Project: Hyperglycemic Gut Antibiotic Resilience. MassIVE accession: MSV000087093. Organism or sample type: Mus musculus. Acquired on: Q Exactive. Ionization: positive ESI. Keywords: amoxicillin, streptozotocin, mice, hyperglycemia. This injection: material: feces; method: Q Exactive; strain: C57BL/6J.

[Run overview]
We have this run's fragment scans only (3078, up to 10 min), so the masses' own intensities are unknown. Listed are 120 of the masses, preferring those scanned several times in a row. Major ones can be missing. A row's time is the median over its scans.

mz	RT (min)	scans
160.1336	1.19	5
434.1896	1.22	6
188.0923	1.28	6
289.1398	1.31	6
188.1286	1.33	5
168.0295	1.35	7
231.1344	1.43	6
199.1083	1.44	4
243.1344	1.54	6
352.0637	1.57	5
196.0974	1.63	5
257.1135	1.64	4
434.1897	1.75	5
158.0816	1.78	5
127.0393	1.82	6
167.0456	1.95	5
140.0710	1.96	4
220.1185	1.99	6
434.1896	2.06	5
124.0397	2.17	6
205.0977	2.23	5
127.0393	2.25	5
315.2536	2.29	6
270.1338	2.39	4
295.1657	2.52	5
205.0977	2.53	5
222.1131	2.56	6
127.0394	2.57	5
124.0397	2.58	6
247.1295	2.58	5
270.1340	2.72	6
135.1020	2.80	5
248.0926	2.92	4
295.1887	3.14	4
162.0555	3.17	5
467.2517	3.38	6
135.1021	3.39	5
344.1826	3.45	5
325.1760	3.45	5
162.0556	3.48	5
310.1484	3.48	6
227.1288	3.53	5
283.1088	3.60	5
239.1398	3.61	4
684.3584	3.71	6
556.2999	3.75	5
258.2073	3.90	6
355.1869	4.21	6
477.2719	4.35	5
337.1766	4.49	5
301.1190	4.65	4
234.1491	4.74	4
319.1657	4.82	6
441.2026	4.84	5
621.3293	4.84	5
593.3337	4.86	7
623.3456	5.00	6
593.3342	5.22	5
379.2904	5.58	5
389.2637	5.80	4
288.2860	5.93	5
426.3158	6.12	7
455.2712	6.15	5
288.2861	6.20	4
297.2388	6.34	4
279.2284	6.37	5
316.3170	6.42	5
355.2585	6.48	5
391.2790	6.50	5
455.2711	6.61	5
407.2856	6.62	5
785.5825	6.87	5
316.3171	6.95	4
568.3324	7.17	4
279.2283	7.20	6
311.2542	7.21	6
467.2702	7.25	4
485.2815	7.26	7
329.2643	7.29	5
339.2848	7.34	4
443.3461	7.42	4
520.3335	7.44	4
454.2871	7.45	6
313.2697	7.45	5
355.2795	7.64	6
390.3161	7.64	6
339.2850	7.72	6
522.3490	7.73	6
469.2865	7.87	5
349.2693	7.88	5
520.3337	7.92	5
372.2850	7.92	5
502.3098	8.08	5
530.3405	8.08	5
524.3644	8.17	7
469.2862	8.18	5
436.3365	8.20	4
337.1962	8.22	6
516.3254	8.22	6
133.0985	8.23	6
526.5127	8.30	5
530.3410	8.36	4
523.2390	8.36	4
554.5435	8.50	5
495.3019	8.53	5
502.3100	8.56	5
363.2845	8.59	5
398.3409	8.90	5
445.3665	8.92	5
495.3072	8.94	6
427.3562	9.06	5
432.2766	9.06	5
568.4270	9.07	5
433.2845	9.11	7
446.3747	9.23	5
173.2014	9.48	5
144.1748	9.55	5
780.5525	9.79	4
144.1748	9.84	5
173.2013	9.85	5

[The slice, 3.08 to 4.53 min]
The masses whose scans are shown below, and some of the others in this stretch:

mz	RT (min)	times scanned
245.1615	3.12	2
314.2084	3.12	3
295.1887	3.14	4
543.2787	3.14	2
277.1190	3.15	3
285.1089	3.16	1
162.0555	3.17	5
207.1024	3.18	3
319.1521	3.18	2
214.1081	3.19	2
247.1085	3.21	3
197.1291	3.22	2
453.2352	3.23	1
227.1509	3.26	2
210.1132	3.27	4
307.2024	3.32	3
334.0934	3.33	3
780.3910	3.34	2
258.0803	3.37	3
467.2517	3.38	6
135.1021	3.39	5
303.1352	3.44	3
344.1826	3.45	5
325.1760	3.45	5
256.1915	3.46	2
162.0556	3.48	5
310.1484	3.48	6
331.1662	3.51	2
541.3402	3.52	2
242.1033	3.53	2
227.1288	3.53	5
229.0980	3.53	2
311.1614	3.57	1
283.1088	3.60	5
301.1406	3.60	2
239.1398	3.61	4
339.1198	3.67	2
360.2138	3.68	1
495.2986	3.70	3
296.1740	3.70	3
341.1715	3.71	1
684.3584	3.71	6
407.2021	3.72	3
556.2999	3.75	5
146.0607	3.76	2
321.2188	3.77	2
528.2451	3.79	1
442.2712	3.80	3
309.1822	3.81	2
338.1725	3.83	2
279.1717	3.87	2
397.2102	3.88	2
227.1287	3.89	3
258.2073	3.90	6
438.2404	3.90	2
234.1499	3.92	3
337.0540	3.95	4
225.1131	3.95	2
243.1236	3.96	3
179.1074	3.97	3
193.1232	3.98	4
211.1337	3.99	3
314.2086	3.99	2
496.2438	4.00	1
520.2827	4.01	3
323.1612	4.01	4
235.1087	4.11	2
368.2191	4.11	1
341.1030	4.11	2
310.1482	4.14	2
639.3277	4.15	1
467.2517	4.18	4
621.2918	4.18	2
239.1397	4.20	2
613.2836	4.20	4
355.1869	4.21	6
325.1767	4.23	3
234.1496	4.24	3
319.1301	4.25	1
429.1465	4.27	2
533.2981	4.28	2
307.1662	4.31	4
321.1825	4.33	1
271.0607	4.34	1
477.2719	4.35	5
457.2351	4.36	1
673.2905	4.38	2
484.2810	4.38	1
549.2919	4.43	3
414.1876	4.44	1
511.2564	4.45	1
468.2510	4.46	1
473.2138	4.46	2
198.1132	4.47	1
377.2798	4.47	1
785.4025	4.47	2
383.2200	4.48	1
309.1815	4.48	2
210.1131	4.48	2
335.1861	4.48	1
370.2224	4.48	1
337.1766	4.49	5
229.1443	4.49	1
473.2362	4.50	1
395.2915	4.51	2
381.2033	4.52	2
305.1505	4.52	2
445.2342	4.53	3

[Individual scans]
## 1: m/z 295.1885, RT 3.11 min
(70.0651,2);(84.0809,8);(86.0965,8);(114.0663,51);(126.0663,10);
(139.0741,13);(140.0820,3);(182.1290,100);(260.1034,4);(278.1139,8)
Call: Best ion formula, uncertain: C17H27O4+. The call may need more than this one scan. Confidence 0.55.
Annotated peaks:
  139.0741 C8H11O2+ (C9H16O2 lost)

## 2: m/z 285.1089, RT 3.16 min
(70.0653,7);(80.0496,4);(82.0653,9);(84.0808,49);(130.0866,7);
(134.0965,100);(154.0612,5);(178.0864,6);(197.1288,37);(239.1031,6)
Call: Candidate ion formulas, none certain: C12H17N2O6+, score 0.79. If right, neutral C12H16N2O6, [M+H]+. If C12H17N2O6+: fragments: 239.1031 C11H15N2O4+, 197.1288 C10H17N2O2+, 178.0864 C10H12NO2+, 134.0965 C9H12N+, 130.0866 C6H12NO2+, 84.0808 C5H10N+, 82.0653 C5H8N+, 80.0496 C5H6N+, 70.0653 C4H8N+.

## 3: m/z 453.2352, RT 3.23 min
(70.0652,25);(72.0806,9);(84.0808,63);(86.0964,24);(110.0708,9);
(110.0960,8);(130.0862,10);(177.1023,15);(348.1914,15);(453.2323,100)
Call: Fragments with one fitting formula: 86.0964 C5H12N+, 84.0808 C5H10N+, 72.0806 C4H10N+, 70.0652 C4H8N+.

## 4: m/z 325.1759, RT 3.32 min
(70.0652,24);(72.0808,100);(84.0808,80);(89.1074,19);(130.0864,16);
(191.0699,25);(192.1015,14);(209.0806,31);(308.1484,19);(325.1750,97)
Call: Ion C16H25N2O5+, likely [M+H]+ of C16H24N2O5; structure open. Confidence 0.70.
Annotated peaks:
  325.1750 C16H25N2O5+ (precursor)
  308.1484 C16H22NO5+ (NH3 lost)
  209.0806 C11H13O4+ (C5H12N2O lost)
  192.1015 C11H14NO2+ (C5H11NO3 lost)
  191.0699 C11H11O3+ (C5H14N2O2 lost)
  130.0864 C6H12NO2+ (C10H13NO3 lost)
  89.1074 C4H13N2+
  84.0808 C5H10N+
  72.0808 C4H10N+
  70.0652 C4H8N+

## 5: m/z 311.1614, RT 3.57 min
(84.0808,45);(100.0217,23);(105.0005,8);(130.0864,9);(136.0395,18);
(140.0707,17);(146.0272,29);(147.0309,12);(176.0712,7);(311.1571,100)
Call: Fragments with one fitting formula: 84.0808 C5H10N+.

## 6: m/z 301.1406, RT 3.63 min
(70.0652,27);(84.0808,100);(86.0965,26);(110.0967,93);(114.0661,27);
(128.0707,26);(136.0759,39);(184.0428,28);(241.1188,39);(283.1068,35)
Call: Best ion formula, uncertain: C13H21N2O6+. Another ion of the same compound would help confirm this. Confidence 0.77.
Annotated peaks:
  241.1188 C11H17N2O4+ (C2H4O2 lost)
  136.0759 C8H10NO+ (C5H11NO5 lost)
  128.0707 C6H10NO2+ (C7H11NO4 lost)
  110.0967 C7H12N+ (C6H9NO6 lost)
  86.0965 C5H12N+
  84.0808 C5H10N+
  70.0652 C4H8N+

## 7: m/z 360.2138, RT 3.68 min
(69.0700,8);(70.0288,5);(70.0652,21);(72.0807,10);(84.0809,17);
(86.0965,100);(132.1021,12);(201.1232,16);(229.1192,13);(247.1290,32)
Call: Ion C16H30N3O6+, likely [M+H]+ of C16H29N3O6; structure open. Confidence 0.97.
Annotated peaks:
  247.1290 C10H19N2O5+ (C6H11NO lost)
  229.1192 C10H17N2O4+ (C6H13NO2 lost)
  201.1232 C9H17N2O3+ (C7H13NO3 lost)
  132.1021 C6H14NO2+
  86.0965 C5H12N+
  84.0809 C5H10N+
  72.0807 C4H10N+
  70.0652 C4H8N+
  70.0288 C3H4NO+
  69.0700 C5H9+
Possible structures for C16H29N3O6 [M+H]+ (probability):
  Ile-Asp-Ile, CCC(C)C(N)C(=O)NC(CC(=O)O)C(=O)NC(C(=O)O)C(C)CC 0.11
  Leu-Asp-Leu, CC(C)CC(N)C(=O)NC(CC(=O)O)C(=O)NC(CC(C)C)C(=O)O 0.08
  Leu-Asp-Ile, CCC(C)C(NC(=O)C(CC(=O)O)NC(=O)C(N)CC(C)C)C(=O)O 0.07
  Ile-Asp-Leu, CCC(C)C(N)C(=O)NC(CC(=O)O)C(=O)NC(CC(C)C)C(=O)O 0.06
  something else 0.68

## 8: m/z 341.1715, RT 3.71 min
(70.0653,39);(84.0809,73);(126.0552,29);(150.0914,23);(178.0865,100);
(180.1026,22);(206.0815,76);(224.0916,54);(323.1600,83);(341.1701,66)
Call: Ion C16H25N2O6+, likely [M+H]+ of C16H24N2O6; structure open. Confidence 0.74.
Annotated peaks:
  341.1701 C16H25N2O6+ (precursor)
  323.1600 C16H23N2O5+ (H2O lost)
  224.0916 C11H14NO4+ (C5H11NO2 lost)
  206.0815 C11H12NO3+ (C5H13NO3 lost)
  180.1026 C10H14NO2+ (C6H11NO4 lost)
  178.0865 C10H12NO2+ (C6H13NO4 lost)
  150.0914 C9H12NO+ (C7H13NO5 lost)
  126.0552 C6H8NO2+
  84.0809 C5H10N+
  70.0653 C4H8N+
Possible structures for C16H24N2O6 [M+H]+ (probability):
  Miridesap, O=C(O)C1CCCN1C(=O)CCCCC(=O)N1CCCC1C(=O)O 0.13
  something else 0.87

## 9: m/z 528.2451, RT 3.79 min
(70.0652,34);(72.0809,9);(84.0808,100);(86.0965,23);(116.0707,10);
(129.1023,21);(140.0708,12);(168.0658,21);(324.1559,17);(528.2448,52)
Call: Fragments with one fitting formula: 116.0707 C5H10NO2+, 86.0965 C5H12N+, 84.0808 C5H10N+, 72.0809 C4H10N+, 70.0652 C4H8N+.

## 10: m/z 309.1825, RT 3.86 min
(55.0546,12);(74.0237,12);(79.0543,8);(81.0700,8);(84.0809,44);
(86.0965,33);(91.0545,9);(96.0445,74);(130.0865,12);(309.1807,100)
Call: Best ion formula, uncertain: C16H25N2O4+. A better scan would help confirm this. Confidence 0.70.
Annotated peaks:
  309.1807 C16H25N2O4+ (precursor)
  130.0865 C6H12NO2+ (C10H13NO2 lost)
  96.0445 C5H6NO+
  91.0545 C7H7+
  86.0965 C5H12N+
  84.0809 C5H10N+
  81.0700 C6H9+
  79.0543 C6H7+
  74.0237 C2H4NO2+
  55.0546 C4H7+

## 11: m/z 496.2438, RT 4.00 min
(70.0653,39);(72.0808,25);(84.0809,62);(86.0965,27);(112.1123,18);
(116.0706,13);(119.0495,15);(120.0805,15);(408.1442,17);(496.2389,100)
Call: Candidate ion formulas, none certain: C27H34N3O6+, score 0.13. Fragments with one fitting formula: 116.0706 C5H10NO2+, 112.1123 C7H14N+, 86.0965 C5H12N+, 84.0809 C5H10N+, 72.0808 C4H10N+, 70.0653 C4H8N+.

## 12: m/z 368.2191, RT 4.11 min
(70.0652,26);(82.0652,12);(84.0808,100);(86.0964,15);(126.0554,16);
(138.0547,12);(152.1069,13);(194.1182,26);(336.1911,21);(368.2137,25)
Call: Candidate ion formulas, none certain: C18H30N3O5+, score 0.83. If right, neutral C18H29N3O5, [M+H]+. If C18H30N3O5+: fragments: 336.1911 C17H26N3O4+, 194.1182 C11H16NO2+, 152.1069 C9H14NO+, 138.0547 C7H8NO2+, 126.0554 C6H8NO2+, 86.0964 C5H12N+, 84.0808 C5H10N+, 82.0652 C5H8N+, 70.0652 C4H8N+. Losses from the precursor: CH4O to 336.1911.

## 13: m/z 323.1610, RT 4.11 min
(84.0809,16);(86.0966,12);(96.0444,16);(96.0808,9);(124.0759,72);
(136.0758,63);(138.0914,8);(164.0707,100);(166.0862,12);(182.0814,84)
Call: Best ion formula, uncertain: C16H23N2O5+. Another ion of the same compound would help confirm this. Confidence 0.57.
Annotated peaks:
  182.0814 C9H12NO3+ (C7H11NO2 lost)
  166.0862 C9H12NO2+ (C7H11NO3 lost)
  164.0707 C9H10NO2+ (C7H13NO3 lost)
  138.0914 C8H12NO+ (C8H11NO4 lost)
  136.0758 C8H10NO+ (C8H13NO4 lost)
  124.0759 C7H10NO+ (C9H13NO4 lost)
  96.0808 C6H10N+
  96.0444 C5H6NO+
  86.0966 C5H12N+
  84.0809 C5H10N+

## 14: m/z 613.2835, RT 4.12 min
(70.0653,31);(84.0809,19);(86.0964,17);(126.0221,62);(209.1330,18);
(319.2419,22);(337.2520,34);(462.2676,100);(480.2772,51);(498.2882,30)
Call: Tentatively 3-Sulfocholyltaurine, CC(CCC(=O)NCCS(=O)(=O)O)C1CCC2C3C(O)CC4CC(OS(=O)(=O)O)CCC4(C)C3CC(O)C12C or a related isomer (C26H45NO10S2, [M+NH4]+). Confidence 0.52. Likely class: Steroids and steroid derivatives.
Annotated peaks:
  498.2882 C23H48NO6S2+ (C3HNO4 lost)
  126.0221 C2H8NO3S+
  86.0964 C5H12N+
  84.0809 C5H10N+
  70.0653 C4H8N+
Possible structures for C26H45NO10S2 [M+NH4]+ (probability):
  3-Sulfocholyltaurine, CC(CCC(=O)NCCS(=O)(=O)O)C1CCC2C3C(O)CC4CC(OS(=O)(=O)O)CCC4(C)C3CC(O)C12C 0.26
  CC(CCC(=O)NCCS(=O)(=O)O)C1CCC2C3C(OS(=O)(=O)O)CC4CC(O)CCC4(C)C3CC(O)C12C 0.16
  something else 0.58

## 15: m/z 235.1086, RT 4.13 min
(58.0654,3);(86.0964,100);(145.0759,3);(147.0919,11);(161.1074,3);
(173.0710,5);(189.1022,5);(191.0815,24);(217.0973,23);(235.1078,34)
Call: Best ion formula, uncertain: C12H15N2O3+. The call may need more than this one scan.

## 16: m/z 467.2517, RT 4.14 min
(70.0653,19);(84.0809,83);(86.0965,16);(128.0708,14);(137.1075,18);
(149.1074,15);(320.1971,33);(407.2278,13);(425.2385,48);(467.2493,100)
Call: Best ion formula, uncertain: C22H35N4O7+. A better scan would help confirm this. Confidence 0.85.
Annotated peaks:
  467.2493 C22H35N4O7+ (precursor)
  425.2385 C20H33N4O6+ (C2H2O lost)
  407.2278 C20H31N4O5+ (C2H4O2 lost)
  320.1971 C17H26N3O3+ (C5H9NO4 lost)
  149.1074 C9H13N2+
  137.1075 C8H13N2+
  128.0708 C6H10NO2+
  86.0965 C5H12N+
  84.0809 C5H10N+
  70.0653 C4H8N+

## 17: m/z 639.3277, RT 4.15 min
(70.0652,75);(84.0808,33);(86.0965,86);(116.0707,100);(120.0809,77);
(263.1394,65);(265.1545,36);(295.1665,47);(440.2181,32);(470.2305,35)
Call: Ion C30H47N4O11+, likely [M+H]+ of C30H46N4O11; structure open. Confidence 0.89.
Annotated peaks:
  295.1665 C15H23N2O4+
  265.1545 C14H21N2O3+
  263.1394 C14H19N2O3+
  120.0809 C8H10N+
  116.0707 C5H10NO2+
  86.0965 C5H12N+
  84.0808 C5H10N+
  70.0652 C4H8N+
Possible structures for C30H46N4O11 [M+H]+ (probability):
  CC(C)CC(NC(=O)C(NCC(=O)C(O)C(O)C(O)CO)C(C)O)C(=O)NC(Cc1ccccc1)C(=O)N1CCCC1C(=O)O (in silico) 0.11
  CCC(C)C(NC(=O)C(NCC(=O)C(O)C(O)C(O)CO)C(C)O)C(=O)NC(Cc1ccccc1)C(=O)N1CCCC1C(=O)O (in silico) 0.10
  something else 0.79

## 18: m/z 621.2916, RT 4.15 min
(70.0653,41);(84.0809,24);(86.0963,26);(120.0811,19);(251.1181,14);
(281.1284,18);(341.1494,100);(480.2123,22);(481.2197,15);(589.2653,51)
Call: Best ion formula, uncertain: C33H41N4O8+. Another ion of the same compound would help confirm this. Confidence 0.68.
Annotated peaks:
  589.2653 C32H37N4O7+ (CH4O lost)
  481.2197 C28H33O7+ (C5H8N4O lost)
  480.2123 C26H30N3O6+ (C7H11NO2 lost)
  341.1494 C19H21N2O4+
  281.1284 C17H17N2O2+
  251.1181 C16H15N2O+
  120.0811 C8H10N+
  86.0963 C5H12N+
  84.0809 C5H10N+
  70.0653 C4H8N+

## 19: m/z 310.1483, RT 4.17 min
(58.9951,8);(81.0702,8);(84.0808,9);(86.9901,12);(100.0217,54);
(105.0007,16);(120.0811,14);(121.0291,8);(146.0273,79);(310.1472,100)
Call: Candidate ion formulas, none certain: C16H24NO3S+, score 0.67. If right, neutral C16H23NO3S, [M+H]+. If C16H24NO3S+: assigned ions: 146.0273 C5H8NO2S+, 121.0291 C7H5O2+, 120.0811 C8H10N+, 105.0007 C3H5O2S+, 100.0217 C4H6NS+, 86.9901 C3H3OS+, 84.0808 C5H10N+, 81.0702 C6H9+, 58.9951 C2H3S+.

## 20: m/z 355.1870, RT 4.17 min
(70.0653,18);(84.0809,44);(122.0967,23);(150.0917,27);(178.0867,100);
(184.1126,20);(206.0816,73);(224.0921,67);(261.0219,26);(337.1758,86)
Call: Ion C17H27N2O6+, likely [M+H]+ of C17H26N2O6; structure open. Confidence 0.89. Likely class: Carboxylic acids and derivatives.
Annotated peaks:
  337.1758 C17H25N2O5+ (H2O lost)
  224.0921 C11H14NO4+ (C6H13NO2 lost)
  206.0816 C11H12NO3+ (C6H15NO3 lost)
  184.1126 C13H14N+
  178.0867 C10H12NO2+ (C7H15NO4 lost)
  150.0917 C9H12NO+
  122.0967 C8H12N+
  84.0809 C5H10N+
  70.0653 C4H8N+

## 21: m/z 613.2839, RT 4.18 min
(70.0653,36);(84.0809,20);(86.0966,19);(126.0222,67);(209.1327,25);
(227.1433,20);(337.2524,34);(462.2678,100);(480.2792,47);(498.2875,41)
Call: Tentatively 3-Sulfocholyltaurine, CC(CCC(=O)NCCS(=O)(=O)O)C1CCC2C3C(O)CC4CC(OS(=O)(=O)O)CCC4(C)C3CC(O)C12C or a related isomer (C26H45NO10S2, [M+NH4]+). Confidence 0.52. Likely class: Steroids and steroid derivatives.
Annotated peaks:
  227.1433 C16H19O+
  126.0222 C2H8NO3S+
  86.0966 C5H12N+
  84.0809 C5H10N+
  70.0653 C4H8N+
Possible structures for C26H45NO10S2 [M+NH4]+ (probability):
  3-Sulfocholyltaurine, CC(CCC(=O)NCCS(=O)(=O)O)C1CCC2C3C(O)CC4CC(OS(=O)(=O)O)CCC4(C)C3CC(O)C12C 0.26
  CC(CCC(=O)NCCS(=O)(=O)O)C1CCC2C3C(OS(=O)(=O)O)CC4CC(O)CCC4(C)C3CC(O)C12C 0.16
  something else 0.58

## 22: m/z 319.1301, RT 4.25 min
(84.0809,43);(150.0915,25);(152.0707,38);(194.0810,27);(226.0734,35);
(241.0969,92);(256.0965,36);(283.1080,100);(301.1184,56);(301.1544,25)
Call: Ion C16H19N2O5+, likely [M+H]+ of C16H18N2O5; structure open. Confidence 0.79.
Annotated peaks:
  301.1184 C16H17N2O4+ (H2O lost)
  283.1080 C16H15N2O3+ (2 H2O lost)
  256.0965 C15H14NO3+ (CH5NO2 lost)
  241.0969 C14H13N2O2+ (C2H6O3 lost)
  194.0810 C10H12NO3+ (C6H7NO2 lost)
  152.0707 C8H10NO2+ (C8H9NO3 lost)
  150.0915 C9H12NO+ (C7H7NO4 lost)
  84.0809 C5H10N+

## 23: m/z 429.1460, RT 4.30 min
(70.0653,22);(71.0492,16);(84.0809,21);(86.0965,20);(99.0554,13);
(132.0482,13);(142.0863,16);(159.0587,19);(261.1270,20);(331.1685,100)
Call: Tentatively butanoyl-4'-phosphopantetheine, CCCC(=O)SCCNC(=O)CCNC(=O)C(O)C(C)(C)COP(=O)(O)O or a related isomer (C15H29N2O8PS, [M+H]+). Confidence 0.51.
Annotated peaks:
  331.1685 C15H27N2O4S+ (H3PO4 lost)
  159.0587 C6H11N2OS+
  142.0863 C7H12NO2+
  132.0482 C5H10NOS+
  99.0554 C4H7N2O+
  86.0965 C5H12N+
  84.0809 C5H10N+
  71.0492 C4H7O+
  70.0653 C4H8N+
Possible structures for C15H29N2O8PS [M+H]+ (probability):
  butanoyl-4'-phosphopantetheine, CCCC(=O)SCCNC(=O)CCNC(=O)C(O)C(C)(C)COP(=O)(O)O 0.36
  something else 0.64

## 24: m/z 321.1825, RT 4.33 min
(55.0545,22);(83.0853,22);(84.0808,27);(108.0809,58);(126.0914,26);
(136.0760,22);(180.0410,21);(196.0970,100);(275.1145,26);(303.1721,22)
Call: Best ion formula, uncertain: C17H25N2O4+. Another ion of the same compound would help confirm this. Confidence 0.77.
Annotated peaks:
  303.1721 C17H23N2O3+ (H2O lost)
  196.0970 C10H14NO3+ (C7H11NO lost)
  136.0760 C8H10NO+ (C9H15NO3 lost)
  126.0914 C7H12NO+ (C10H13NO3 lost)
  108.0809 C7H10N+
  84.0808 C5H10N+
  83.0853 C6H11+
  55.0545 C4H7+

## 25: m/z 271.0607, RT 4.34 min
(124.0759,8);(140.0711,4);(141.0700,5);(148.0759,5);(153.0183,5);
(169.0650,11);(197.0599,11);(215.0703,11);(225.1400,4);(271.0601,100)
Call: Losses from the precursor: C2H2O3 to 197.0599. Fragments with one fitting formula: 141.0700 C11H9+.

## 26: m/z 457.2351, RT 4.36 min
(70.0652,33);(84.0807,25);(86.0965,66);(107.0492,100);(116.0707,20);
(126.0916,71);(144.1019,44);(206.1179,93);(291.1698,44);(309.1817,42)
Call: Best ion formula, uncertain: C25H33N2O6+. Confidence 0.50.
Annotated peaks:
  309.1817 C16H25N2O4+ (C9H8O2 lost)
  291.1698 C16H23N2O3+ (C9H10O3 lost)
  206.1179 C12H16NO2+
  144.1019 C7H14NO2+
  126.0916 C7H12NO+
  116.0707 C5H10NO2+
  107.0492 C7H7O+
  86.0965 C5H12N+
  84.0807 C5H10N+
  70.0652 C4H8N+
Possible structures for C25H32N2O6 [M+H]+ (probability):
  O=C(O)CCCN(CCCNC(=O)CCc1ccc(O)cc1)C(=O)CCc1ccc(O)cc1 (in silico) 0.12
  something else 0.88

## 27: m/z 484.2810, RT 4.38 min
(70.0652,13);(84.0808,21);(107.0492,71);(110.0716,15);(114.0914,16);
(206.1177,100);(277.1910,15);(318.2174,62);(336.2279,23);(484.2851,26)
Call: [M+H]+ of C27H37N3O5; best candidate, uncertain: CC(=O)NCCCCN(CCCNC(=O)CCc1ccc(O)cc1)C(=O)CCc1ccc(O)cc1. Confidence 0.63.
Annotated peaks:
  484.2851 C27H38N3O5+ (precursor)
  336.2279 C18H30N3O3+ (C9H8O2 lost)
  318.2174 C18H28N3O2+ (C9H10O3 lost)
  277.1910 C16H25N2O2+
  206.1177 C12H16NO2+
  114.0914 C6H12NO+
  110.0716 C5H8N3+
  107.0492 C7H7O+
  84.0808 C5H10N+
  70.0652 C4H8N+
Possible structures for C27H37N3O5 [M+H]+ (probability):
  CC(=O)NCCCCN(CCCNC(=O)CCc1ccc(O)cc1)C(=O)CCc1ccc(O)cc1 0.63
  something else 0.37

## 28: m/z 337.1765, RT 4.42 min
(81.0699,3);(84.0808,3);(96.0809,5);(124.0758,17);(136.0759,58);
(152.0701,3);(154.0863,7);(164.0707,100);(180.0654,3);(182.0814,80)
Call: Best ion formula, uncertain: C17H25N2O5+. Another ion of the same compound would help confirm this. Confidence 0.61.
Annotated peaks:
  182.0814 C9H12NO3+ (C8H13NO2 lost)
  164.0707 C9H10NO2+ (C8H15NO3 lost)
  154.0863 C8H12NO2+ (C9H13NO3 lost)
  136.0759 C8H10NO+
  124.0758 C7H10NO+
  96.0809 C6H10N+

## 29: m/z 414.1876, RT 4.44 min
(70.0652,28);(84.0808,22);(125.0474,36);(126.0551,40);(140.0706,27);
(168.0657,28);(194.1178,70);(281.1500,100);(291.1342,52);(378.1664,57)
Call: Candidate ion formulas, none certain: C16H33NO9P+, score 0.59; C18H28N3O8+, score 0.37. If right, neutral C16H32NO9P, [M+H]+. If C16H33NO9P+: fragment formulas: 378.1664 C16H29NO7P+, 291.1342 C13H24O5P+, 281.1500 C12H26O5P+, 194.1178 C11H16NO2+, 168.0657 C8H10NO3+, 140.0706 C7H10NO2+, 126.0551 C6H8NO2+, 84.0808 C5H10N+, 70.0652 C4H8N+. Losses from the precursor: 2 H2O to 378.1664.

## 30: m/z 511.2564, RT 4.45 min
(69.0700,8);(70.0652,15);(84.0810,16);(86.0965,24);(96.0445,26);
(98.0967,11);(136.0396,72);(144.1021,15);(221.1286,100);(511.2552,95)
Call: Fragments with one fitting formula: 98.0967 C6H12N+, 86.0965 C5H12N+, 84.0810 C5H10N+, 70.0652 C4H8N+, 69.0700 C5H9+.

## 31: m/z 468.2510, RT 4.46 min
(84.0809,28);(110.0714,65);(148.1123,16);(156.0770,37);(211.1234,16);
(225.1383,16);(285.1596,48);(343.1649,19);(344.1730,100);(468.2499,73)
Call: Candidate ion formulas, none certain: C26H34N3O5+, score 0.21. Fragments with one fitting formula: 148.1123 C10H14N+, 84.0809 C5H10N+.

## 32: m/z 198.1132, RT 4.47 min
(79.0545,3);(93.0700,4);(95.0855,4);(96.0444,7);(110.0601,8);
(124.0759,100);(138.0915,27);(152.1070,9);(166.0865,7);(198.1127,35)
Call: Ion C10H16NO3+, likely [M+H]+ of C10H15NO3; structure open. Confidence 0.72.
Annotated peaks:
  198.1127 C10H16NO3+ (precursor)
  166.0865 C9H12NO2+ (CH4O lost)
  152.1070 C9H14NO+ (CH2O2 lost)
  138.0915 C8H12NO+ (C2H4O2 lost)
  124.0759 C7H10NO+ (C3H6O2 lost)
  110.0601 C6H8NO+ (C4H8O2 lost)
  96.0444 C5H6NO+ (C5H10O2 lost)

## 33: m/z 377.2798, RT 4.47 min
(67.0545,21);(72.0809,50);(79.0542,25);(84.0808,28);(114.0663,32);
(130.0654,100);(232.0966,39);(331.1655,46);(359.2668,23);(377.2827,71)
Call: Best ion formula, uncertain: C22H37N2O3+. A better scan would help confirm this. Confidence 0.70.
Annotated peaks:
  377.2827 C22H37N2O3+ (precursor)
  359.2668 C22H35N2O2+ (H2O lost)
  130.0654 C9H8N+
  84.0808 C5H10N+
  79.0542 C6H7+
  72.0809 C4H10N+
  67.0545 C5H7+

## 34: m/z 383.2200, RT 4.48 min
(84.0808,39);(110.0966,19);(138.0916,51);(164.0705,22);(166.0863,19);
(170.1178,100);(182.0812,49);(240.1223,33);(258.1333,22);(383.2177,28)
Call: Candidate ion formulas, none certain: C19H31N2O6+, score 0.08. Fragments with one fitting formula: 110.0966 C7H12N+, 84.0808 C5H10N+.

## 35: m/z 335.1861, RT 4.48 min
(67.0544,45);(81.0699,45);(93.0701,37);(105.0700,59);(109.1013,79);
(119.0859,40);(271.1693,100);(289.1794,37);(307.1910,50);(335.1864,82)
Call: Candidate ion formulas, none certain: C20H23N4O+, score 0.10. Losses from the precursor: CO to 307.1910, CH2O2 to 289.1794, CH2O2 + H2O to 271.1693. Fragments with one fitting formula: 119.0859 C9H11+, 109.1013 C8H13+, 105.0700 C8H9+, 93.0701 C7H9+, 81.0699 C6H9+, 67.0544 C5H7+.

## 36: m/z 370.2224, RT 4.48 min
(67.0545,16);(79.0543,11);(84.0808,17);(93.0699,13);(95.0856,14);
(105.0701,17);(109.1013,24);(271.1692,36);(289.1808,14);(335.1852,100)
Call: Ion C19H32NO6+, likely [M+NH4]+ of C19H28O6; structure open. Confidence 0.71.
Annotated peaks:
  335.1852 C19H27O5+ (H2O + NH3 lost)
  289.1808 C18H25O3+
  271.1692 C18H23O2+
  109.1013 C8H13+
  105.0701 C8H9+
  95.0856 C7H11+
  93.0699 C7H9+
  79.0543 C6H7+
  67.0545 C5H7+

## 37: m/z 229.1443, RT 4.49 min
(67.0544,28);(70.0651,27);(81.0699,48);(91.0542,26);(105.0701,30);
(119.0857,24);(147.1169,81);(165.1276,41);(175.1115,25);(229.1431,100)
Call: Losses from the precursor: 3 H2O to 175.1115, CH2O2 + H2O to 165.1276. Fragments with one fitting formula: 81.0699 C6H9+, 70.0651 C4H8N+, 67.0544 C5H7+.

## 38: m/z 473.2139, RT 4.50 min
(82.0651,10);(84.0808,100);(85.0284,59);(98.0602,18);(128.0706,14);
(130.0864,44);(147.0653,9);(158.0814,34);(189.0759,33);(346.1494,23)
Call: Candidate ion formulas, none certain: C21H33N2O10+, score 0.10. Fragments with one fitting formula: 85.0284 C4H5O2+, 84.0808 C5H10N+, 82.0651 C5H8N+.

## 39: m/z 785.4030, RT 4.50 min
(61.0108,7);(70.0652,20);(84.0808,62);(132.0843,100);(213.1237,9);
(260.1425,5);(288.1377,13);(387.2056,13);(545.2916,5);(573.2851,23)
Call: Ion C38H57N8O8S+, likely [M+H]+ of C38H56N8O8S; structure open. Confidence 0.79.
Annotated peaks:
  132.0843 C6H14NS+
  84.0808 C5H10N+
  70.0652 C4H8N+
  61.0108 C2H5S+
Possible structures for C38H56N8O8S [M+H]+ (probability):
  CSCCC(C(=O)NC(CCC(N)=O)C(=O)NC(C(=O)NC(Cc1c[nH]c2ccccc12)C(=O)N1CCCC1C(=O)N1CCCC1C(=O)O)C(C)C)N(C)C (in silico) 0.10
  something else 0.90

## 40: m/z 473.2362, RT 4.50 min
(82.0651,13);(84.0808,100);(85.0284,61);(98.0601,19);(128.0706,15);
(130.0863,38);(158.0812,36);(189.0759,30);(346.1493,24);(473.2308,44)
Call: Best ion formula, uncertain: C22H37N2O7S+. A better scan would help confirm this. Confidence 0.73.
Annotated peaks:
  473.2308 C22H37N2O7S+ (precursor)
  346.1493 C19H24NO3S+
  189.0759 C8H13O5+
  158.0812 C7H12NO3+
  130.0863 C6H12NO2+
  128.0706 C6H10NO2+
  98.0601 C5H8NO+
  85.0284 C4H5O2+
  84.0808 C5H10N+
  82.0651 C5H8N+

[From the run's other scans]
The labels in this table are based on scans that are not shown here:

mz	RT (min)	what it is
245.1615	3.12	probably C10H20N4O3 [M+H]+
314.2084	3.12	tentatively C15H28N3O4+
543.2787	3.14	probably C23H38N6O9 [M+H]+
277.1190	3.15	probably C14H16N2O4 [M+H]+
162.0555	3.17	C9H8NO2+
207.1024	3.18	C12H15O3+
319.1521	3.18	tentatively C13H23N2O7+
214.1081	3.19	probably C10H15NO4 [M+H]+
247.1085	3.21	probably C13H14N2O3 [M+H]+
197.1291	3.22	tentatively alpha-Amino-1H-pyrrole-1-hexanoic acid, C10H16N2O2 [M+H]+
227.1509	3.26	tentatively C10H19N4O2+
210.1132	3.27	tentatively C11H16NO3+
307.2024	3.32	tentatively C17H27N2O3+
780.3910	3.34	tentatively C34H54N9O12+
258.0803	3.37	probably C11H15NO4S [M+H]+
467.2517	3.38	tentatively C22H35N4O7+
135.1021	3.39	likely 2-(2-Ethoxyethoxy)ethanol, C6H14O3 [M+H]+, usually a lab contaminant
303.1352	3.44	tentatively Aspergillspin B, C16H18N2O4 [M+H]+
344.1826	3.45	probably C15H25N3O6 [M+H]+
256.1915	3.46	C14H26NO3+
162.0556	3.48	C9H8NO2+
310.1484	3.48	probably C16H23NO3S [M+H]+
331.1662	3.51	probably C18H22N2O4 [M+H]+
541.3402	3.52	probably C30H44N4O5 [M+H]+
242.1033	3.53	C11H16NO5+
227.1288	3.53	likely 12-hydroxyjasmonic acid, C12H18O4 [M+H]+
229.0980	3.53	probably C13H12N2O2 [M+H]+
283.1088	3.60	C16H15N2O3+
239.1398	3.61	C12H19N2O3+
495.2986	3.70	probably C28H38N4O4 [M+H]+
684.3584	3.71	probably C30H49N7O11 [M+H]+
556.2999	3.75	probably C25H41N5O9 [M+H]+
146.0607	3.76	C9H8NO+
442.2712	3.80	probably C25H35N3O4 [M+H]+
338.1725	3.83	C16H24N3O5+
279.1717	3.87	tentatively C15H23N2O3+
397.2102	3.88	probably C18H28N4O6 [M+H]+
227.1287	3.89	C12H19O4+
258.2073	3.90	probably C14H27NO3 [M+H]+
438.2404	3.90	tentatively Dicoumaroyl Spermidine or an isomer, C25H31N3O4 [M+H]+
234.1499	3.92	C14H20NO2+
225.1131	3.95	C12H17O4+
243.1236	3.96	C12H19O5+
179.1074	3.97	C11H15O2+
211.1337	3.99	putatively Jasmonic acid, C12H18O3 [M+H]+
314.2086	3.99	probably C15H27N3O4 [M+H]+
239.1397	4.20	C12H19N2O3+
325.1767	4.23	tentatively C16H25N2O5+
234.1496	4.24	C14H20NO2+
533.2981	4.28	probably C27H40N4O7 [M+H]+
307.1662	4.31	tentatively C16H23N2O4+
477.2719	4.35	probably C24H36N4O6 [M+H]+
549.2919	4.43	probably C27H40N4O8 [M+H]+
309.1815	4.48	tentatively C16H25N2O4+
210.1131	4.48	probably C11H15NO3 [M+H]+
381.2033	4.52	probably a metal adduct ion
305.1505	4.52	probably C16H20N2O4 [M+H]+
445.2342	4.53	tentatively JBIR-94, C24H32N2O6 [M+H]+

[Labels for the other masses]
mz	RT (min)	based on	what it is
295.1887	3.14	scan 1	tentatively C17H27O4+
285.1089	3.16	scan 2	no label
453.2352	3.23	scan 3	no label
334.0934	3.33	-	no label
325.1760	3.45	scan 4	probably C16H24N2O5 [M+H]+
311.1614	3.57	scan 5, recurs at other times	no label (perhaps background, or a peak's tail)
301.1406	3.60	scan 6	tentatively C13H21N2O6+
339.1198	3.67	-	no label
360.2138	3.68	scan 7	probably C16H29N3O6 [M+H]+
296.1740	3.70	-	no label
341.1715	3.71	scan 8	probably C16H24N2O6 [M+H]+
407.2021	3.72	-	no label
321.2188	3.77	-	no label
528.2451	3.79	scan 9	no label
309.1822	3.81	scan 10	tentatively C16H25N2O4+
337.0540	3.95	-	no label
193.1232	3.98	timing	probably [M+H-H2O]+ of the molecule that gives 211.1337 (putatively Jasmonic acid)
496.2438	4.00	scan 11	no label
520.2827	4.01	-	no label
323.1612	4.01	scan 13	tentatively C16H23N2O5+
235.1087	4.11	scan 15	tentatively C12H15N2O3+
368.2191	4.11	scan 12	no label
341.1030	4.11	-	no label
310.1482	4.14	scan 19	no label
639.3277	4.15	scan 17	probably C30H46N4O11 [M+H]+
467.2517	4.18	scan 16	tentatively C22H35N4O7+
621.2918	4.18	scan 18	tentatively C33H41N4O8+
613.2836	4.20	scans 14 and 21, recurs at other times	tentatively 3-Sulfocholyltaurine or an isomer, C26H45NO10S2 [M+NH4]+ (perhaps background, or a peak's tail)
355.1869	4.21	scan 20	probably C17H26N2O6 [M+H]+
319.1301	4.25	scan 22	probably C16H18N2O5 [M+H]+
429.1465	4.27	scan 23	tentatively butanoyl-4'-phosphopantetheine or an isomer, C15H29N2O8PS [M+H]+
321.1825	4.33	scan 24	tentatively C17H25N2O4+
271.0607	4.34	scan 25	no label
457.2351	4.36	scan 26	tentatively C25H33N2O6+
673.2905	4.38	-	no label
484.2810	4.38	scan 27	tentatively CC(=O)NCCCCN(CCCNC(=O)CCc1ccc(O)cc1)C(=O)CCc1ccc(O)cc1, C27H37N3O5 [M+H]+
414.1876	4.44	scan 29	no label
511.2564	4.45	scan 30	no label
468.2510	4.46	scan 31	no label
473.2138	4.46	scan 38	no label
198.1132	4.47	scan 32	probably C10H15NO3 [M+H]+
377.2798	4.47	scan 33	tentatively C22H37N2O3+
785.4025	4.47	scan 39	probably C38H56N8O8S [M+H]+
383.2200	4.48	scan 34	no label
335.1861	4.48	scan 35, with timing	probably [M+H-H2O]+ of the molecule that gives 370.2224 (C19H28O6)
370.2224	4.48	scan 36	probably C19H28O6 [M+NH4]+
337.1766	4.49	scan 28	tentatively C17H25N2O5+
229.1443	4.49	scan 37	no label
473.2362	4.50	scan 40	tentatively C22H37N2O7S+
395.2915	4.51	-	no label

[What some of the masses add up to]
- At 3.99 min, 2 masses probably come from one molecule, putatively Jasmonic acid (C12H18O3): 211.1337 [M+H]+ and 193.1232 [M+H-H2O]+.
- At 4.48 min, 2 masses probably come from one molecule, C19H28O6: 370.2224 [M+NH4]+ and 335.1861 [M+H-H2O]+.